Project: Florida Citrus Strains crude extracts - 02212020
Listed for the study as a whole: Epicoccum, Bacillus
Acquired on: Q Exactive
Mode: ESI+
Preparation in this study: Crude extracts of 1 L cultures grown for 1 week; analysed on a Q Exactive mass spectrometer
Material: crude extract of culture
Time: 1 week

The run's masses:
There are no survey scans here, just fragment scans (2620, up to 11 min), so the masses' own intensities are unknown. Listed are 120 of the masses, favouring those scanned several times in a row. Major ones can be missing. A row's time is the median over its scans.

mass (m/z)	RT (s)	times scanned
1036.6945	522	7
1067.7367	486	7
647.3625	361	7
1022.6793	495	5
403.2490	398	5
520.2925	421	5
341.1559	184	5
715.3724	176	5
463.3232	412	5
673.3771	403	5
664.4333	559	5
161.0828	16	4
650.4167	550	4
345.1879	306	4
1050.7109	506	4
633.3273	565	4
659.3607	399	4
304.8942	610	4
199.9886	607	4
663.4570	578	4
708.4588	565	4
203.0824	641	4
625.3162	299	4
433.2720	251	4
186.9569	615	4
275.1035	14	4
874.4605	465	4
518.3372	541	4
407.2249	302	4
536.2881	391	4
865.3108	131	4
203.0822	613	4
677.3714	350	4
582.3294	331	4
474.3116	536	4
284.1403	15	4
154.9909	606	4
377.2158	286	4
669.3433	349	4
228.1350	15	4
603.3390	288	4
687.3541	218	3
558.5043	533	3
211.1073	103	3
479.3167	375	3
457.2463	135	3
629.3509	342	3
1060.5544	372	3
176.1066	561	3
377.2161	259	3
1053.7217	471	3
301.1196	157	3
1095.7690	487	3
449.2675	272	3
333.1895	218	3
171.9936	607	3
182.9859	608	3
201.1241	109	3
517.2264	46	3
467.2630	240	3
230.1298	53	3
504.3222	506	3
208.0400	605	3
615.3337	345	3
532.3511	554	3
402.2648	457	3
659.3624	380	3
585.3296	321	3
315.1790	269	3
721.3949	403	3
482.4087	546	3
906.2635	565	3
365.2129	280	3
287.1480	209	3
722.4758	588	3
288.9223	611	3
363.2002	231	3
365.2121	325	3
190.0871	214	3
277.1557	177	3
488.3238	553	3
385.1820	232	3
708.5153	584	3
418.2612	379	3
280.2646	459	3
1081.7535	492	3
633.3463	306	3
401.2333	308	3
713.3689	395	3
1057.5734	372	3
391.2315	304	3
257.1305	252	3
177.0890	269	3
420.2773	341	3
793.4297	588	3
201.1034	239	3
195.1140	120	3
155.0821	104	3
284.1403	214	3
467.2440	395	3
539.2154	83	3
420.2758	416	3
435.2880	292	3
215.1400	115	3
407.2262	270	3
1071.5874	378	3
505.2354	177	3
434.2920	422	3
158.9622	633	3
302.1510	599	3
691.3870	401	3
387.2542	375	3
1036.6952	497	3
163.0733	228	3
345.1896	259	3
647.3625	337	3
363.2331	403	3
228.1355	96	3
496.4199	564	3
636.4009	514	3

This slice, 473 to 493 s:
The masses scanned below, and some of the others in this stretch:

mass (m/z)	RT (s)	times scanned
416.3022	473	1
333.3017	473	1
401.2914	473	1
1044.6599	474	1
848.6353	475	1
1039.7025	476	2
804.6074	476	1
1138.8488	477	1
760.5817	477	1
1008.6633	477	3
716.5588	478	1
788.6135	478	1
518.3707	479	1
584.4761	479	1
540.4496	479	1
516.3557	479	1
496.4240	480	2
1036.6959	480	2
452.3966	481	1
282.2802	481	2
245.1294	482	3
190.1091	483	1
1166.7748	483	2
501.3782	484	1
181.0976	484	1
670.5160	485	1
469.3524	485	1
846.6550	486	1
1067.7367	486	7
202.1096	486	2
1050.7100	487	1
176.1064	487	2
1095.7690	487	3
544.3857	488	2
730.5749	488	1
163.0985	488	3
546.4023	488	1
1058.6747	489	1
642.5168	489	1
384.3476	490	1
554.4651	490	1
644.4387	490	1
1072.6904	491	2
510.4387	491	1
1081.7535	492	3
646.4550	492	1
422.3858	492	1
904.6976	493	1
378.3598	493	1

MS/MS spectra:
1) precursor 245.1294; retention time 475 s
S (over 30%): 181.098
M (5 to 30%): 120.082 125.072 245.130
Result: Composition C14H17N2O2+; not identified further. Class: Carboxylic acids and derivatives.
Peak formulas, by exact mass:
245.130 = C14H17N2O2+ precursor
181.098 = C9H13N2O2+ (loss of C5H4)
125.072 = C6H9N2O+
120.082 = C8H10N+

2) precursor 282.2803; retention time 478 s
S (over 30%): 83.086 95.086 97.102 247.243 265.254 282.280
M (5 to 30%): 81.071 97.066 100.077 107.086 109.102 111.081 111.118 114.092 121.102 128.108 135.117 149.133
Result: Tentatively the lipid FA 18:1 amide (C18H35NO, [M+H]+).
Peak formulas, by exact mass:
282.280 = C18H36NO+ precursor
265.254 = C18H33O+ (loss of NH3)
247.243 = C18H31+ (loss of H2O + NH3)
149.133 = C11H17+
135.117 = C10H15+
128.108 = C7H14NO+
121.102 = C9H13+
114.092 = C6H12NO+
111.118 = C8H15+
111.081 = C7H11O+
109.102 = C8H13+
107.086 = C8H11+
100.077 = C5H10NO+
97.102 = C7H13+
97.066 = C6H9O+
95.086 = C7H11+
83.086 = C6H11+
81.071 = C6H9+

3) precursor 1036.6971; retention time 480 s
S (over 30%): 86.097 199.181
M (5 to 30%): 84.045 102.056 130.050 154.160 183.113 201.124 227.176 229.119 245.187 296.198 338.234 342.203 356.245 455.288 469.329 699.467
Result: [M+H]+ of C53H93N7O13; a weak lead is Pumilacidin B, CC(C)CCCCCCCCCC1CC(=O)NC(CCC(=O)O)C(=O)NC(CC(C)C)C(=O)NC(CC(C)C)C(=O)NC(CC(C)C)C(=O)NC(CC(=O)O)C(=O)NC(CC(C)C)C(=O)NC(C(C)C)C(=O)O1 or something close to it. Class: Peptidomimetics.
Peak formulas, by exact mass:
356.245 = C19H34NO5+
342.203 = C16H28N3O5+
338.234 = C19H32NO4+
296.198 = C15H26N3O3+
245.187 = C12H25N2O3+
229.119 = C10H17N2O4+
227.176 = C12H23N2O2+
201.124 = C9H17N2O3+
199.181 = C11H23N2O+
183.113 = C9H15N2O2+
154.160 = C10H20N+
130.050 = C5H8NO3+
102.056 = C4H8NO2+
86.097 = C5H12N+
84.045 = C4H6NO+

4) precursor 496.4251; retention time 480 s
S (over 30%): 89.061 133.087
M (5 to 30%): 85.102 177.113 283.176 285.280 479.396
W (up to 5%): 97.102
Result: [M+NH4]+ of C26H54O7; a weak lead is 3,6,9,12,15,18-Hexaoxadotriacontan-1-ol, CCCCCCCCCCCCCCOCCOCCOCCOCCOCCOCCO or something close to it. Class: Organooxygen compounds.
Candidates for C26H54O7 [M+NH4]+, with the chance of each:
3,6,9,12,15,18-Hexaoxadotriacontan-1-ol, CCCCCCCCCCCCCCOCCOCCOCCOCCOCCOCCO, p=0.34
something else, p=0.66
Peak formulas, by exact mass:
479.396 = C26H55O7+ (loss of NH3)
283.176 = C12H27O7+
97.102 = C7H13+
85.102 = C6H13+

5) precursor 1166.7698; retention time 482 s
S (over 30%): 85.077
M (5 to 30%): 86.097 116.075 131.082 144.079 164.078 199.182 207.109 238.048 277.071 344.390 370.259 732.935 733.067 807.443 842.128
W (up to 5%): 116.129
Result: Low-mass fragments fit 131.082 C5H11N2O2+, 86.097 C5H12N+, 85.077 C4H9N2+.

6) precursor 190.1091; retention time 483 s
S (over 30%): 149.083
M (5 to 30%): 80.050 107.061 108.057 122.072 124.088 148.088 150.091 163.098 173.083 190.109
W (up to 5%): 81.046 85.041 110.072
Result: Composition C9H12N5+; not identified further.
Peak formulas, by exact mass:
190.109 = C9H12N5+ precursor
173.083 = C9H9N4+ (loss of NH3)
163.098 = C8H11N4+ (loss of HCN)
149.083 = C7H9N4+ (loss of C2H3N)
148.088 = C8H10N3+ (loss of CH2N2)
124.088 = C6H10N3+ (loss of C3H2N2)
122.072 = C6H8N3+ (loss of C3H4N2)
110.072 = C5H8N3+ (loss of C4H4N2)
108.057 = C5H6N3+ (loss of C4H6N2)
107.061 = C6H7N2+ (loss of C3H5N3)
81.046 = C4H5N2+
80.050 = C5H6N+

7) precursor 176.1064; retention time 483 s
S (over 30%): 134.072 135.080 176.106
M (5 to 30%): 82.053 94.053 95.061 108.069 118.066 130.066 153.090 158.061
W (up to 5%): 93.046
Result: Low-mass fragments fit 134.072 C7H8N3+, 130.066 C9H8N+, 118.066 C8H8N+.

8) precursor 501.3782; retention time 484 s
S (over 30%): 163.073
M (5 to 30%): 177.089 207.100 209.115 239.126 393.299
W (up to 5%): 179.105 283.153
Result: Comes out with scan 4, and together they fit one molecule, C26H54O7, as [M+NH4]+ there and [M+Na]+ here. [M+Na]+ of C26H54O7; a weak lead is 3,6,9,12,15,18-Hexaoxadotriacontan-1-ol, CCCCCCCCCCCCCCOCCOCCOCCOCCOCCOCCO or something close to it. This ion alone may not settle the call.

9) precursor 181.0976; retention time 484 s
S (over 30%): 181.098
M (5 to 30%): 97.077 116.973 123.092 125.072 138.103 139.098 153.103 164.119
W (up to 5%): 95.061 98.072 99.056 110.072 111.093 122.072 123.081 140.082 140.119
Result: Best ion formula, uncertain: C9H13N2O2+.
Peak formulas, by exact mass:
181.098 = C9H13N2O2+ precursor
153.103 = C8H13N2O+ (loss of CO)
125.072 = C6H9N2O+ (loss of C3H4O)
123.092 = C7H11N2+ (loss of C2H2O2)
123.081 = C8H11O+ (loss of CH2N2O)
111.093 = C6H11N2+ (loss of C3H2O2)
99.056 = C4H7N2O+ (loss of C5H6O)
97.077 = C5H9N2+ (loss of C4H4O2)
95.061 = C5H7N2+ (loss of C4H6O2)

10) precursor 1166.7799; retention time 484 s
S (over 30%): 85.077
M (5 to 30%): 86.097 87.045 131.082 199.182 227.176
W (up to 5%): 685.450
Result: Low-mass fragments fit 131.082 C5H11N2O2+, 87.045 C4H7O2+, 86.097 C5H12N+, 85.077 C4H9N2+.

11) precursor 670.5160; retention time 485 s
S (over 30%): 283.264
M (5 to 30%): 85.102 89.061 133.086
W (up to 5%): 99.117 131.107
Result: Likely CCCCCCCCCCCCCCCC(=O)OCCOCCOCCOCCOCCOCCOCCOCCOCCO or a close isomer (C34H68O11, [M+NH4]+).
Peak formulas, by exact mass:
283.264 = C18H35O2+
133.086 = C6H13O3+
131.107 = C7H15O2+
99.117 = C7H15+
89.061 = C4H9O2+
85.102 = C6H13+

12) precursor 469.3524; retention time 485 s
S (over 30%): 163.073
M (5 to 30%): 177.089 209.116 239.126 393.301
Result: Candidate ion formulas, none certain: C25H50NaO6+ 0.17.

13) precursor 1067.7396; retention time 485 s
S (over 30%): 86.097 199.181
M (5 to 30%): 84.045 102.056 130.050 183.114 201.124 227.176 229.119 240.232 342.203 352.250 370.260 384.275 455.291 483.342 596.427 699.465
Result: Likely formula C54H95N7O13 ([M+NH4]+, ion C54H99N8O13+).
Candidates for C54H95N7O13 [M+NH4]+, with the chance of each:
Surfactin D, CC(C)CCCCCCCCCCC1CC(=O)NC(CCC(=O)O)C(=O)NC(CC(C)C)C(=O)NC(CC(C)C)C(=O)NC(C(C)C)C(=O)NC(CC(=O)O)C(=O)NC(CC(C)C)C(=O)NC(CC(C)C)C(=O)O1, p=0.10
something else, p=0.90
Peak formulas, by exact mass:
370.260 = C20H36NO5+
352.250 = C20H34NO4+
342.203 = C16H28N3O5+
229.119 = C10H17N2O4+
227.176 = C12H23N2O2+
201.124 = C9H17N2O3+
199.181 = C11H23N2O+
183.114 = C9H15N2O2+
130.050 = C5H8NO3+
102.056 = C4H8NO2+
86.097 = C5H12N+
84.045 = C4H6NO+

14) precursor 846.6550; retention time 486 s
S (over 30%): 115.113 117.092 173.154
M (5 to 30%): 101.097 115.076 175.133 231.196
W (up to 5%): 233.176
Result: Likely formula C43H88O14 ([M+NH4]+, ion C43H92NO14+). Class: Organooxygen compounds.
Candidates for C43H88O14 [M+NH4]+, with the chance of each:
CCCCOCC(C)OCC(C)OCC(C)OCC(C)OCC(C)OCC(C)OCC(C)OCC(C)OCC(C)OCC(C)OCC(C)OCC(C)OCC(C)O (in silico), p=0.17
CCCCOC(C)COC(C)COC(C)COC(C)COC(C)COC(C)COC(C)COC(C)COC(C)COC(C)COC(C)COC(C)COC(C)CO, p=0.09
something else, p=0.74
Peak formulas, by exact mass:
233.176 = C12H25O4+
231.196 = C13H27O3+
175.133 = C9H19O3+
173.154 = C10H21O2+
117.092 = C6H13O2+
115.113 = C7H15O+
115.076 = C6H11O2+
101.097 = C6H13O+

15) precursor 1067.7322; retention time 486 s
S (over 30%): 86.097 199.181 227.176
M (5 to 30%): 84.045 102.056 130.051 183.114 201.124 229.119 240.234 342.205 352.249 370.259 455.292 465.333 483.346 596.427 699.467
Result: Likely formula C54H95N7O13 ([M+NH4]+, ion C54H99N8O13+).
Candidates for C54H95N7O13 [M+NH4]+, with the chance of each:
Surfactin D, CC(C)CCCCCCCCCCC1CC(=O)NC(CCC(=O)O)C(=O)NC(CC(C)C)C(=O)NC(CC(C)C)C(=O)NC(C(C)C)C(=O)NC(CC(=O)O)C(=O)NC(CC(C)C)C(=O)NC(CC(C)C)C(=O)O1, p=0.10
something else, p=0.90
Peak formulas, by exact mass:
352.249 = C20H34NO4+
240.234 = C15H30NO+
229.119 = C10H17N2O4+
227.176 = C12H23N2O2+
201.124 = C9H17N2O3+
199.181 = C11H23N2O+
183.114 = C9H15N2O2+
130.051 = C5H8NO3+
102.056 = C4H8NO2+
86.097 = C5H12N+
84.045 = C4H6NO+

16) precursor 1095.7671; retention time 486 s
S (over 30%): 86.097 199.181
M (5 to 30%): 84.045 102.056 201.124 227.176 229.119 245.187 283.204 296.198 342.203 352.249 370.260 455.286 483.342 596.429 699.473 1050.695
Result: Best ion formula, uncertain: C56H103N8O13+.
Peak formulas, by exact mass:
352.249 = C20H34NO4+
296.198 = C15H26N3O3+
283.204 = C15H27N2O3+
245.187 = C12H25N2O3+
229.119 = C10H17N2O4+
227.176 = C12H23N2O2+
201.124 = C9H17N2O3+
199.181 = C11H23N2O+
102.056 = C4H8NO2+
86.097 = C5H12N+
84.045 = C4H6NO+

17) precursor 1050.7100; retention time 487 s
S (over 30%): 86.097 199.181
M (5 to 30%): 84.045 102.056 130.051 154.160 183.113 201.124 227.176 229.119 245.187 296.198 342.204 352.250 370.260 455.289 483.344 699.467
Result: Appears at about the same time as scan 13, and together they fit one molecule, C54H95N7O13, as [M+NH4]+ there and [M+H]+ here. The ion is then C54H96N7O13+.
Candidates for C54H95N7O13 [M+H]+, with the chance of each:
CC(C)CCCCCCCCCC1CC(=O)NC(CCC(=O)O)C(=O)NC(CC(C)C)C(=O)NC(CC(C)C)C(=O)NC(CC(C)C)C(=O)NC(CC(=O)O)C(=O)NC(CC(C)C)C(=O)NC(CC(C)C)C(=O)O1 (in silico), p=0.19
[Ile4,7]Surfactin, CCCCCCCCCCCCC1CC(=O)NC(CCC(=O)O)C(=O)NC(CC(C)C)C(=O)NC(CC(C)C)C(=O)NC(C(C)CC)C(=O)NC(CC(=O)O)C(=O)NC(CC(C)C)C(=O)NC(C(C)CC)C(=O)O1, p=0.03
something else, p=0.78
Peak formulas, by exact mass:
370.260 = C20H36NO5+
352.250 = C20H34NO4+
342.204 = C16H28N3O5+
296.198 = C15H26N3O3+
245.187 = C12H25N2O3+
229.119 = C10H17N2O4+
227.176 = C12H23N2O2+
201.124 = C9H17N2O3+
199.181 = C11H23N2O+
183.113 = C9H15N2O2+
154.160 = C10H20N+
130.051 = C5H8NO3+
102.056 = C4H8NO2+
86.097 = C5H12N+
84.045 = C4H6NO+

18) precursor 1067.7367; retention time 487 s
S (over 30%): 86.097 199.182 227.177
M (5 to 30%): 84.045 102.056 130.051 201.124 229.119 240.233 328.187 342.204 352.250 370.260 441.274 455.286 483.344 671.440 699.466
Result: Likely formula C54H95N7O13 ([M+NH4]+, ion C54H99N8O13+).
Candidates for C54H95N7O13 [M+NH4]+, with the chance of each:
Surfactin D, CC(C)CCCCCCCCCCC1CC(=O)NC(CCC(=O)O)C(=O)NC(CC(C)C)C(=O)NC(CC(C)C)C(=O)NC(C(C)C)C(=O)NC(CC(=O)O)C(=O)NC(CC(C)C)C(=O)NC(CC(C)C)C(=O)O1, p=0.10
something else, p=0.90
Peak formulas, by exact mass:
370.260 = C20H36NO5+
352.250 = C20H34NO4+
240.233 = C15H30NO+
229.119 = C10H17N2O4+
227.177 = C12H23N2O2+
201.124 = C9H17N2O3+
199.182 = C11H23N2O+
130.051 = C5H8NO3+
102.056 = C4H8NO2+
86.097 = C5H12N+
84.045 = C4H6NO+

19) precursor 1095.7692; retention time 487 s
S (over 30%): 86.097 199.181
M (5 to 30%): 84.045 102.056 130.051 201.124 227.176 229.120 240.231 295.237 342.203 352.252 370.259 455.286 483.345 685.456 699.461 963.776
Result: Best ion formula, uncertain: C56H103N8O13+.
Peak formulas, by exact mass:
699.461 = C40H63N2O8+
352.252 = C21H30N5+
342.203 = C16H28N3O5+
295.237 = C13H27N8+
227.176 = C12H23N2O2+
201.124 = C9H17N2O3+
199.181 = C11H23N2O+
130.051 = C5H8NO3+
102.056 = C4H8NO2+
86.097 = C5H12N+
84.045 = C4H6NO+

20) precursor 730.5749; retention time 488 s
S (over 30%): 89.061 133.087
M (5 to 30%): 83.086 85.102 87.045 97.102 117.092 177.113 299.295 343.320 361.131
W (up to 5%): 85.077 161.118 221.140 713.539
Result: [M+NH4]+ of C37H76O12; a weak lead is CCCCCCCCCCCCCCCOCCOCCOCCOCCOCCOCCOCCOCCOCCOCCOCCO or something close to it.
Candidates for C37H76O12 [M+NH4]+, with the chance of each:
CCCCCCCCCCCCCCCOCCOCCOCCOCCOCCOCCOCCOCCOCCOCCOCCO, p=0.41
something else, p=0.59
Peak formulas, by exact mass:
299.295 = C19H39O2+
221.140 = C10H21O5+
177.113 = C8H17O4+
161.118 = C8H17O3+
133.087 = C6H13O3+
117.092 = C6H13O2+
97.102 = C7H13+
89.061 = C4H9O2+
87.045 = C4H7O2+
85.102 = C6H13+
83.086 = C6H11+

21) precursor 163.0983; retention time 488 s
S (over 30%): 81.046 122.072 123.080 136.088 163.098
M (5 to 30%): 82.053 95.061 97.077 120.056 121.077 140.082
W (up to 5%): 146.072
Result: Composition C8H11N4+; not identified further.
Peak formulas, by exact mass:
163.098 = C8H11N4+ precursor
146.072 = C8H8N3+ (loss of NH3)
136.088 = C7H10N3+ (loss of HCN)
123.080 = C6H9N3+•
122.072 = C6H8N3+ (loss of C2H3N)
121.077 = C7H9N2+ (loss of CH2N2)
120.056 = C6H6N3+ (loss of C2H5N)
97.077 = C5H9N2+ (loss of C3H2N2)
95.061 = C5H7N2+ (loss of C3H4N2)
81.046 = C4H5N2+ (loss of C4H6N2)

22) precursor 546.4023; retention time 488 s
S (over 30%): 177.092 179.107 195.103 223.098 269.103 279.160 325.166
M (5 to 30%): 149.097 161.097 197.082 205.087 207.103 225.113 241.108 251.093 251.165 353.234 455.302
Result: Likely formula C29H52O8 ([M+NH4]+, ion C29H56NO8+).
Peak formulas, by exact mass:
279.160 = C16H23O4+
269.103 = C13H17O6+
251.165 = C15H23O3+
251.093 = C13H15O5+
241.108 = C12H17O5+
225.113 = C12H17O4+
223.098 = C12H15O4+
207.103 = C12H15O3+
205.087 = C12H13O3+
197.082 = C10H13O4+
195.103 = C11H15O3+
179.107 = C11H15O2+
177.092 = C11H13O2+
161.097 = C11H13O+
149.097 = C10H13O+

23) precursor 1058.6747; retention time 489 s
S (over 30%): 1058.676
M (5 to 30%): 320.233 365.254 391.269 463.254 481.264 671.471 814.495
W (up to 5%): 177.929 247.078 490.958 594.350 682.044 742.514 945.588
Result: Likely formula C53H93N7O13 ([M+Na]+, ion C53H93N7NaO13+).
Peak formulas, by exact mass:
1058.676 = C53H93N7NaO13+ precursor
320.233 = C16H31N3NaO2+

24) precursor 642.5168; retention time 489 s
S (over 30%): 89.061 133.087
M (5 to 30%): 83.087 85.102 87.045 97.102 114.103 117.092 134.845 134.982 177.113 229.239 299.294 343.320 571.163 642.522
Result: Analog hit: Polidocanol | CCCCCCCCCCCCOCCOCCOCCOCCOCCOCCOCCOCCOCCO | [M+NH4]+ | delta +42.0470 | +C3H6. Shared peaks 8, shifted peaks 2. Formula C33H68O10, [M+NH4]+. Treat the relationship as a lead only.
Peak formulas, by exact mass:
642.522 = C33H72NO10+ precursor
177.113 = C8H17O4+
133.087 = C6H13O3+
117.092 = C6H13O2+
97.102 = C7H13+
89.061 = C4H9O2+
87.045 = C4H7O2+
85.102 = C6H13+
83.087 = C6H11+

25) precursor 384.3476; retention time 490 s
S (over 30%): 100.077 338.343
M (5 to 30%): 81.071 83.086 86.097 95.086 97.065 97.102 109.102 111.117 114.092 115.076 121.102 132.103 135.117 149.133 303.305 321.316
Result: Likely formula C23H45NO3 ([M+H]+, ion C23H46NO3+).
Candidates for C23H45NO3 [M+H]+, with the chance of each:
N-Stearoyl valine, CCCCCCCCCCCCCCCCCC(=O)NC(C(=O)O)C(C)C, p=0.04
2-(heptadecanoylamino)-4-methylpentanoic acid, CCCCCCCCCCCCCCCCC(=O)NC(CC(C)C)C(=O)O (in silico), p=0.04
23-amino-23-oxotricosanoic acid, NC(=O)CCCCCCCCCCCCCCCCCCCCCC(=O)O, p=0.04
something else, p=0.88
Peak formulas, by exact mass:
338.343 = C22H44NO+ (loss of CH2O2)
321.316 = C22H41O+ (loss of CH5NO2)
149.133 = C11H17+
135.117 = C10H15+
132.103 = C6H14NO2+
121.102 = C9H13+
115.076 = C6H11O2+
114.092 = C6H12NO+
111.117 = C8H15+
109.102 = C8H13+
100.077 = C5H10NO+
97.102 = C7H13+
97.065 = C6H9O+
95.086 = C7H11+
86.097 = C5H12N+
83.086 = C6H11+
81.071 = C6H9+

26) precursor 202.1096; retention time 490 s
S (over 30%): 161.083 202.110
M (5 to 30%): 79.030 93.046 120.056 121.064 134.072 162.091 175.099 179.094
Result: Composition C10H12N5+; not identified further.
Peak formulas, by exact mass:
202.110 = C10H12N5+ precursor
175.099 = C9H11N4+ (loss of HCN)
161.083 = C8H9N4+ (loss of C2H3N)
134.072 = C7H8N3+ (loss of C3H4N2)
120.056 = C6H6N3+ (loss of C4H6N2)
93.046 = C5H5N2+
79.030 = C4H3N2+

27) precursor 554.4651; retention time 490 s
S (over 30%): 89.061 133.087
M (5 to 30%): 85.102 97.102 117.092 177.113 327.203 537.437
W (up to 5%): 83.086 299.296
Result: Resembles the [M+NH4]+ spectrum of Polidocanol (CCCCCCCCCCCCOCCOCCOCCOCCOCCOCCOCCOCCOCCO, m/z 600.4681); the precursor differs by -CH2O2. (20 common, 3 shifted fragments) So [M+NH4]+ of C29H60O8. The formula is firmer than the structure.
Peak formulas, by exact mass:
537.437 = C29H61O8+ (loss of NH3)
327.203 = C14H31O8+
117.092 = C6H13O2+
97.102 = C7H13+
85.102 = C6H13+
83.086 = C6H11+

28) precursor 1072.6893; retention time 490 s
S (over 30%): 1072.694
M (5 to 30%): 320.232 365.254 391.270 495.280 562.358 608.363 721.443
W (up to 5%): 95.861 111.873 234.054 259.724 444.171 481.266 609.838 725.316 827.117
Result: Comes out with scan 13, and together they fit one molecule, C54H95N7O13, as [M+NH4]+ there and [M+Na]+ here. [M+Na]+ of C54H95N7O13; a weak lead is Surfactin D, CC(C)CCCCCCCCCCC1CC(=O)NC(CCC(=O)O)C(=O)NC(CC(C)C)C(=O)NC(CC(C)C)C(=O)NC(C(C)C)C(=O)NC(CC(=O)O)C(=O)NC(CC(C)C)C(=O)NC(CC(C)C)C(=O)O1 or something close to it.
Peak formulas, by exact mass:
1072.694 = C54H95N7NaO13+ precursor
320.232 = C16H31N3NaO2+

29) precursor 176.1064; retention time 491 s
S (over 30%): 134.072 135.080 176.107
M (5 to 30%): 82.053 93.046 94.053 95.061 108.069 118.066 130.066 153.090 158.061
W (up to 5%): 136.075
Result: Low-mass fragments fit 134.072 C7H8N3+, 130.066 C9H8N+, 118.066 C8H8N+.

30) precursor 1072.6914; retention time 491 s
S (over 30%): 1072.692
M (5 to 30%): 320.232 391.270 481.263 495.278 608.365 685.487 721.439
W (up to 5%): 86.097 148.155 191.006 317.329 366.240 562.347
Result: Elutes with scan 13, and together they fit one molecule, C54H95N7O13, as [M+NH4]+ there and [M+Na]+ here. Likely Surfactin D, CC(C)CCCCCCCCCCC1CC(=O)NC(CCC(=O)O)C(=O)NC(CC(C)C)C(=O)NC(CC(C)C)C(=O)NC(C(C)C)C(=O)NC(CC(=O)O)C(=O)NC(CC(C)C)C(=O)NC(CC(C)C)C(=O)O1 or a close isomer (C54H95N7O13, [M+Na]+).
Peak formulas, by exact mass:
1072.692 = C54H95N7NaO13+ precursor
320.232 = C16H31N3NaO2+
317.329 = C17H41N4O+
86.097 = C5H12N+

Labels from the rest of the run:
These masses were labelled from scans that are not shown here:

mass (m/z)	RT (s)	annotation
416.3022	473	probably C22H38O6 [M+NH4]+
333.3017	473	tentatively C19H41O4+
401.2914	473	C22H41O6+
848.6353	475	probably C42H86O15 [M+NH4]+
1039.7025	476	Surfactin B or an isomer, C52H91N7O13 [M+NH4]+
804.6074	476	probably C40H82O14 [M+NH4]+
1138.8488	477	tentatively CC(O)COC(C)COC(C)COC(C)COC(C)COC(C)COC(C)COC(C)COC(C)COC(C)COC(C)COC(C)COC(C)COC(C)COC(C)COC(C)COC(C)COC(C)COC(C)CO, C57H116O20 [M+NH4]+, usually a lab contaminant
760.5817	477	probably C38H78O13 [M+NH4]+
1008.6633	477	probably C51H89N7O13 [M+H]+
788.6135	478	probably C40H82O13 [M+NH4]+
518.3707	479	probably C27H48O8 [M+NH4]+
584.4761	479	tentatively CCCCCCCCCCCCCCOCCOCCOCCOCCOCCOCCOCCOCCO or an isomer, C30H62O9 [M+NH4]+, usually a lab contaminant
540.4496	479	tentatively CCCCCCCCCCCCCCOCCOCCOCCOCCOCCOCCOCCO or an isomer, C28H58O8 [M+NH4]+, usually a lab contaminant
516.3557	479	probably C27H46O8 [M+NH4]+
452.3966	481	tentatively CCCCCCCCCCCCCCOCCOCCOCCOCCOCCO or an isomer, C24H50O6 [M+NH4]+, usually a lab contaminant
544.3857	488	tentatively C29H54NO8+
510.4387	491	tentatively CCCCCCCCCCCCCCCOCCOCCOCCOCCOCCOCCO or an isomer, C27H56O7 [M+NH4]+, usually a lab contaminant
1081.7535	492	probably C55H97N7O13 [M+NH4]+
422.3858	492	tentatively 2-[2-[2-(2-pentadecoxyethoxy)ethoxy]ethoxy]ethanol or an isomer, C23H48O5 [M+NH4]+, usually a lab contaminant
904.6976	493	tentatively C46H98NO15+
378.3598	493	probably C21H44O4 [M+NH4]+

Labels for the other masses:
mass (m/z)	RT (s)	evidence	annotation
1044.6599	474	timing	probably [M+Na]+ of the molecule that gives 1039.7025 (Surfactin B or an isomer)
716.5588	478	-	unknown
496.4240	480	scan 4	tentatively 3,6,9,12,15,18-Hexaoxadotriacontan-1-ol or an isomer, C26H54O7 [M+NH4]+, usually a lab contaminant
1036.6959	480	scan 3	tentatively Pumilacidin B or an isomer, C53H93N7O13 [M+H]+
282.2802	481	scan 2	tentatively FA 18:1 amide, C18H35NO [M+H]+, usually a lab contaminant
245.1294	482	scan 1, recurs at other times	C14H17N2O2+ (perhaps background, or a peak's tail)
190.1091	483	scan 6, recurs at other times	C9H12N5+ (perhaps background, or a peak's tail)
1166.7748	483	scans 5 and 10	unknown
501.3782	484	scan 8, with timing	probably [M+Na]+ of the molecule that gives 496.4240 (tentatively 3,6,9,12,15,18-Hexaoxadotriacontan-1-ol or an isomer), usually a lab contaminant
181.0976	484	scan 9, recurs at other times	tentatively C9H13N2O2+ (perhaps background, or a peak's tail)
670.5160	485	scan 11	likely CCCCCCCCCCCCCCCC(=O)OCCOCCOCCOCCOCCOCCOCCOCCOCCO or an isomer, C34H68O11 [M+NH4]+, usually a lab contaminant
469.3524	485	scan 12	unknown
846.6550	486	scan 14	probably C43H88O14 [M+NH4]+
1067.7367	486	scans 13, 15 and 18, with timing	probably [M+NH4]+ of the molecule that gives 1072.6904 (likely Surfactin D or an isomer)
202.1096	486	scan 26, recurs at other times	C10H12N5+ (perhaps background, or a peak's tail)
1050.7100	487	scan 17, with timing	probably [M+H]+ of the molecule that gives 1072.6904 (likely Surfactin D or an isomer)
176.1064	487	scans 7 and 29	unknown
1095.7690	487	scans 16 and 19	tentatively C56H103N8O13+
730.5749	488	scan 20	tentatively CCCCCCCCCCCCCCCOCCOCCOCCOCCOCCOCCOCCOCCOCCOCCOCCO or an isomer, C37H76O12 [M+NH4]+, usually a lab contaminant
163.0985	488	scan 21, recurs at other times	C8H11N4+ (perhaps background, or a peak's tail)
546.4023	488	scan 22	probably C29H52O8 [M+NH4]+
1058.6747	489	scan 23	probably C53H93N7O13 [M+Na]+
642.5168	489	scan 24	probably C33H68O10 [M+NH4]+
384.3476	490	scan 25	probably C23H45NO3 [M+H]+
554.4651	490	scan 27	probably C29H60O8 [M+NH4]+
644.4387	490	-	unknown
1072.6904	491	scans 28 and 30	likely Surfactin D or an isomer, C54H95N7O13 [M+Na]+
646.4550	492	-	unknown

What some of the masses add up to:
- At 476 s, 2 masses probably come from one molecule, Surfactin B or an isomer (C52H91N7O13): 1039.7025 [M+NH4]+ and 1044.6599 [M+Na]+.
- At 480 s, 2 masses probably come from one molecule, tentatively 3,6,9,12,15,18-Hexaoxadotriacontan-1-ol or an isomer (C26H54O7), usually a lab contaminant: 496.4240 [M+NH4]+ and 501.3782 [M+Na]+.
- At 491 s, 3 masses probably come from one molecule, likely Surfactin D or an isomer (C54H95N7O13): 1072.6904 [M+Na]+, 1050.7100 [M+H]+ and 1067.7367 [M+NH4]+.